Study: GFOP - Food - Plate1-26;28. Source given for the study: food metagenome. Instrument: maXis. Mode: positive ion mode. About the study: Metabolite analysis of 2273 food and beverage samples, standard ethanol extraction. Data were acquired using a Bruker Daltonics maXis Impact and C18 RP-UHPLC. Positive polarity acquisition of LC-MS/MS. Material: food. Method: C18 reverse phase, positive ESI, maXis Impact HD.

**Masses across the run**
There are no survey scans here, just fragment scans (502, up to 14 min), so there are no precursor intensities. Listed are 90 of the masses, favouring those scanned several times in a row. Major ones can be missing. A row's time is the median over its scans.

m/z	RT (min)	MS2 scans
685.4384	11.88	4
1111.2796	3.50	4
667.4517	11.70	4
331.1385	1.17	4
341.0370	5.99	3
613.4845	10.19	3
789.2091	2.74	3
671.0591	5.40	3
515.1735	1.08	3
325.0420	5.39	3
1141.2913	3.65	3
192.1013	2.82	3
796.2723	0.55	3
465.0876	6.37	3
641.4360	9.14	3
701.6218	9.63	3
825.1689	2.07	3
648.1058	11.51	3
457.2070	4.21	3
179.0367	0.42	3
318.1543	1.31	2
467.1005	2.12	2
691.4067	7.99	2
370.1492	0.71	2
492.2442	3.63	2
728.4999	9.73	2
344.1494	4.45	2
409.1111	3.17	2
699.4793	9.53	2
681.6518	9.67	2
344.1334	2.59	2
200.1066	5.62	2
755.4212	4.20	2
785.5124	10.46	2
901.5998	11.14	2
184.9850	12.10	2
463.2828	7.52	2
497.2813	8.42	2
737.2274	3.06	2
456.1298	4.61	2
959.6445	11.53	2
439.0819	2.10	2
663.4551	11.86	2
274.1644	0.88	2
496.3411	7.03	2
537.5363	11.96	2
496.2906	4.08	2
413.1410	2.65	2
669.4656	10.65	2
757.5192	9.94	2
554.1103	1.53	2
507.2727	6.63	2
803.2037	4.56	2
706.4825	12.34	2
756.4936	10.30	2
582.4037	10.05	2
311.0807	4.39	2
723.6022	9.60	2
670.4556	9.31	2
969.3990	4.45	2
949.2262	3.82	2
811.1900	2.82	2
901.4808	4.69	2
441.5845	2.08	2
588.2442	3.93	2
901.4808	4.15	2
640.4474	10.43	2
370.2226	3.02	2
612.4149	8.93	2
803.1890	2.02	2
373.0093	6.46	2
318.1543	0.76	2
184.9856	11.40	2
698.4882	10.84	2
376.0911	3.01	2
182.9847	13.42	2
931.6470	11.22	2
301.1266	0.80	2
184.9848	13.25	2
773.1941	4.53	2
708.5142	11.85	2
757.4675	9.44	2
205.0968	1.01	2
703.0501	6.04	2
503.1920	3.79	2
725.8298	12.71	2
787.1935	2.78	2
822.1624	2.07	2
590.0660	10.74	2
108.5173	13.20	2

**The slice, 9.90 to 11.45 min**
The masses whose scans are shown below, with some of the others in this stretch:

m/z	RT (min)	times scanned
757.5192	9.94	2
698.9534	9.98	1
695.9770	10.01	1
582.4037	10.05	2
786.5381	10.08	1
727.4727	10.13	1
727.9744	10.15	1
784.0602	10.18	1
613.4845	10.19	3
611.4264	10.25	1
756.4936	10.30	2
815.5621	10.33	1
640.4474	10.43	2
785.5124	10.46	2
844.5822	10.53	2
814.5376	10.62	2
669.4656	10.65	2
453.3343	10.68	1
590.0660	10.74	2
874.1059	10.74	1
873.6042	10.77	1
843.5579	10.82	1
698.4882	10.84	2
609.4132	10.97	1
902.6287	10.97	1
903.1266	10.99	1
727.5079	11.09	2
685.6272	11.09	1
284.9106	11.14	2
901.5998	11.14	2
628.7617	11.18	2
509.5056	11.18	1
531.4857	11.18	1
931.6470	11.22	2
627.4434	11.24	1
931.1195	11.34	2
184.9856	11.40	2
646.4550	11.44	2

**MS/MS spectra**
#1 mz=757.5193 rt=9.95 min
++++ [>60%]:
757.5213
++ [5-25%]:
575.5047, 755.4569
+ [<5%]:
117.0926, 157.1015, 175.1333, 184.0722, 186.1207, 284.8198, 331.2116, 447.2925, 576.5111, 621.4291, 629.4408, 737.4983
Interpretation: Ion formula probably C41H75NO9P+. The selected precursor is its M+1 isotope peak.

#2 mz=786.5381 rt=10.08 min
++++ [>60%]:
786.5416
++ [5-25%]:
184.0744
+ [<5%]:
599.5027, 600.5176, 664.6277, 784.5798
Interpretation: Ion formula probably C46H77NO7P+. A better scan would help confirm this.
Annotated peaks: m/z 599.5027 C39H67O4+ | m/z 786.5416 C46H77NO7P+ precursor

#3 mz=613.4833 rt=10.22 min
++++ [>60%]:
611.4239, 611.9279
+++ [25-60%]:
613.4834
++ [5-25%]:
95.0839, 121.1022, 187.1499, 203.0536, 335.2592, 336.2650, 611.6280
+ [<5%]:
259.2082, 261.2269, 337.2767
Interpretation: Ion formula C39H65O5+; adduct and structure open. A better scan would help confirm this. Much of the strong signal is not assigned to this ion.

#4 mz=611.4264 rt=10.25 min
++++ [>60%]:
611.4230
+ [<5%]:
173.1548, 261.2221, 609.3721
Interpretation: Ion formula probably C36H60NaO6+. A better scan would help confirm this.

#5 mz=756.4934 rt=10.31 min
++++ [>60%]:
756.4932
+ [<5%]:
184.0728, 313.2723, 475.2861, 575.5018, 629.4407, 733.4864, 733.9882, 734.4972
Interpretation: A weak lead: LPC 36:10, C44H70NO7P, [M+H]+.

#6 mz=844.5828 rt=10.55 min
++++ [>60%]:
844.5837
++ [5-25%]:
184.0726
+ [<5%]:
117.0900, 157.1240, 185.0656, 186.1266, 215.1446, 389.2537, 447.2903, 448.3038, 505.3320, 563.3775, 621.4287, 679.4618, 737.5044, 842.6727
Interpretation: Ion formula C47H84NNaO8P+; adduct and structure open. Class: Glycerophospholipids. This ion alone may not settle the call.
Annotated peaks: m/z 117.0900 C6H13O2+ | m/z 186.1266 C13H16N+ | m/z 505.3320 C29H48NO4P+• | m/z 679.4618 C37H69NaO7P+ | m/z 737.5044 C40H75NaO8P+ | m/z 844.5837 C47H84NNaO8P+ precursor

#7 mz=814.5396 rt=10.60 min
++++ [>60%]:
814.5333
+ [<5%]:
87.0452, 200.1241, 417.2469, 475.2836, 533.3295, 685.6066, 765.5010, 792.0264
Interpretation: Ion formula probably C47H77NO8P+. A better scan would help confirm this.

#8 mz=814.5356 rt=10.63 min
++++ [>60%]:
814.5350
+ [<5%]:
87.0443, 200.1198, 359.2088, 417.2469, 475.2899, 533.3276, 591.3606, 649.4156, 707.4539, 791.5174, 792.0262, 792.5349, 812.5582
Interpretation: Ion formula probably C47H77NO8P+. A better scan would help confirm this.

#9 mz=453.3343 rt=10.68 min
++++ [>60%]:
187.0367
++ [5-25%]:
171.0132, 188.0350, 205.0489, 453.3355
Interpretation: Ion formula probably C28H46NaO3+.
Structure candidates for C28H46O3 [M+Na]+, most likely first: Cc1c(O)cc2c(c1C=O)OC(C)(CCCC(C)CCCC(C)CCCC(C)C)CC2, p=11% | Cc1cc(O)c(C=O)c2c1OC(C)(CCCC(C)CCCC(C)CCCC(C)C)CC2, p=10% | CC(=O)c1c(O)ccc2c1OC(C)(CCCC(C)CCCC(C)CCCC(C)C)CC2, p=6% | CC(=O)c1cc2c(cc1O)OC(C)(CCCC(C)CCCC(C)CCCC(C)C)CC2, p=4% | something else, p=69%
Annotated peaks: m/z 187.0367 C9H8NaO3+ | m/z 453.3355 C28H46NaO3+ precursor

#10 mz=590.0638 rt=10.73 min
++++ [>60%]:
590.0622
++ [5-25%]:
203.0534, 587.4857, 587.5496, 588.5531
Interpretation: Likely inorganic or metal-containing ion. A better scan would help confirm this.

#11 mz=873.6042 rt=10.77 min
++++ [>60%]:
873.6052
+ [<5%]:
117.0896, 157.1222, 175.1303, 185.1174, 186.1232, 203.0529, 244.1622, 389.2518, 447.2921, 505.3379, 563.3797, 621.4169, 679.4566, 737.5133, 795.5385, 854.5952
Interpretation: A weak lead: PC 42:9, C50H82NO8P, [M+NH4]+. A better scan would help confirm this.
Annotated peaks: m/z 157.1222 C9H17O2+ | m/z 185.1174 C10H17O3+ | m/z 505.3379 C25H50N2O6P+ | m/z 795.5385 C47H76N2O6P+ | m/z 854.5952 C50H83N2O7P+• | m/z 873.6052 C50H86N2O8P+ precursor

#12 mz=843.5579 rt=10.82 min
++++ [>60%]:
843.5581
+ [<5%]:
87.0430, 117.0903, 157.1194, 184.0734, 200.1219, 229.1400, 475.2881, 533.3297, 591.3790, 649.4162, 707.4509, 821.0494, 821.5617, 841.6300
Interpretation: Ion formula probably C46H81N2NaO8P+. This ion alone may not settle the call.
Annotated peaks: m/z 87.0430 C4H7O2+ | m/z 117.0903 C6H13O2+ | m/z 229.1400 C10H22NaO4+ | m/z 475.2881 C21H45N2NaO6P+ | m/z 533.3297 C24H51N2NaO7P+ | m/z 843.5581 C46H81N2NaO8P+ precursor

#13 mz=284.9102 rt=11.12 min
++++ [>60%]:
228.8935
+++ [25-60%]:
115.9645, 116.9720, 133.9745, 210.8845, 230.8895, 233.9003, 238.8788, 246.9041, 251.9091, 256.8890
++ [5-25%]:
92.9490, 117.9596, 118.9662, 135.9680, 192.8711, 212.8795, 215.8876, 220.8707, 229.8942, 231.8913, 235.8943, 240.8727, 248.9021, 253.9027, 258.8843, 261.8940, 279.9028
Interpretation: Likely inorganic or metal-containing ion.

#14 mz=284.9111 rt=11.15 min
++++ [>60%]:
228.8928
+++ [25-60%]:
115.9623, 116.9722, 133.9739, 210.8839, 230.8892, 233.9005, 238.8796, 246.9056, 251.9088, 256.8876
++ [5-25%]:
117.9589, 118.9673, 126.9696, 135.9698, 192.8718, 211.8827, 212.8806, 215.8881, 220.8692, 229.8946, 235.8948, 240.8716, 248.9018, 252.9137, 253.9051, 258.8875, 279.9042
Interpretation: Likely inorganic or metal-containing ion.

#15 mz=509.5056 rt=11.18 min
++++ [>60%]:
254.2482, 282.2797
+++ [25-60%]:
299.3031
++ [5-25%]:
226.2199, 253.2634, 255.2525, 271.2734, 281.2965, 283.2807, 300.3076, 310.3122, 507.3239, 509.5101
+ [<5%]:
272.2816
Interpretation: Tentatively N-[2-(tetradecanoylamino)ethyl]hexadecanamide, CCCCCCCCCCCCCCCC(=O)NCCNC(=O)CCCCCCCCCCCCC or a related isomer (C32H64N2O2, [M+H]+). Class: Fatty Acyls.
Annotated peaks: m/z 253.2634 C16H33N2+ | m/z 254.2482 C16H32NO+ | m/z 271.2734 C16H35N2O+ | m/z 282.2797 C18H36NO+ | m/z 299.3031 C18H39N2O+

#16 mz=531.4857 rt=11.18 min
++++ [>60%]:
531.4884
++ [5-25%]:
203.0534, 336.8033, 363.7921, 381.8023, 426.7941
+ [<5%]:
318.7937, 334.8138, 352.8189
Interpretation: Elutes with scan 15, and together they fit one molecule, C32H64N2O2, as [M+H]+ there and [M+Na]+ here. The ion is then C32H64N2NaO2+.

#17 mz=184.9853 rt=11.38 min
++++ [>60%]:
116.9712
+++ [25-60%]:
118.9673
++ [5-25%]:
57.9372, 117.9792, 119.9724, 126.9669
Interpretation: Likely inorganic or metal-containing ion.

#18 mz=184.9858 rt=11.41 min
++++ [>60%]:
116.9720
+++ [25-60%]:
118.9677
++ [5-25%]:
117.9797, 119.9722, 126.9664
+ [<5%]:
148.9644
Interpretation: Likely inorganic or metal-containing ion.

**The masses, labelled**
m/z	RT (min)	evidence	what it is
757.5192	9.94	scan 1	perhaps an isotope peak of C41H75NO9P+
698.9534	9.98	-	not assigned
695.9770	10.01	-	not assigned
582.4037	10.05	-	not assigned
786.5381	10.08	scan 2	tentatively C46H77NO7P+
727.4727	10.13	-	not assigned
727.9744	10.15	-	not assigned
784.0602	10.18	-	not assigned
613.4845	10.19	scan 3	probably C39H65O5+ (the spectrum may be mixed)
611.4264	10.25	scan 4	tentatively C36H60NaO6+
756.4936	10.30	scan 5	tentatively LPC 36:10, C44H70NO7P [M+H]+
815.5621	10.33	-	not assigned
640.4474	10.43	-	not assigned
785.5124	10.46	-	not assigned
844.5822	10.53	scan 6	probably C47H84NNaO8P+
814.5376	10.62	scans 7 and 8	tentatively C47H77NO8P+
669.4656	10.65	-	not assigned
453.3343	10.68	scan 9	tentatively C28H46NaO3+
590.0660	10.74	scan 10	probably an inorganic or metal-containing ion
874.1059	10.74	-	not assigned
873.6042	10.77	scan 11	tentatively PC 42:9, C50H82NO8P [M+NH4]+
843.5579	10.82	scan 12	tentatively C46H81N2NaO8P+
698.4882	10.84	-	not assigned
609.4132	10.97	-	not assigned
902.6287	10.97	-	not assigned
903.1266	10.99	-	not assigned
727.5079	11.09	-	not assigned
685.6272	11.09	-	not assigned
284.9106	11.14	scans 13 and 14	probably an inorganic or metal-containing ion
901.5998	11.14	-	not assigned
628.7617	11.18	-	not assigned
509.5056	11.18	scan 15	tentatively N-[2-(tetradecanoylamino)ethyl]hexadecanamide or an isomer, C32H64N2O2 [M+H]+, usually a lab contaminant
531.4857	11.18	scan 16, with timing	probably [M+Na]+ of the molecule that gives 509.5056 (C32H64N2O2), usually a lab contaminant
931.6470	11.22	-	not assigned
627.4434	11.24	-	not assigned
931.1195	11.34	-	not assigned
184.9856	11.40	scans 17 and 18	probably an inorganic or metal-containing ion
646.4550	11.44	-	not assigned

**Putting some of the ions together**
- At 11.18 min, 2 masses probably come from one molecule, tentatively N-[2-(tetradecanoylamino)ethyl]hexadecanamide or an isomer (C32H64N2O2), usually a lab contaminant: 509.5056 [M+H]+ and 531.4857 [M+Na]+.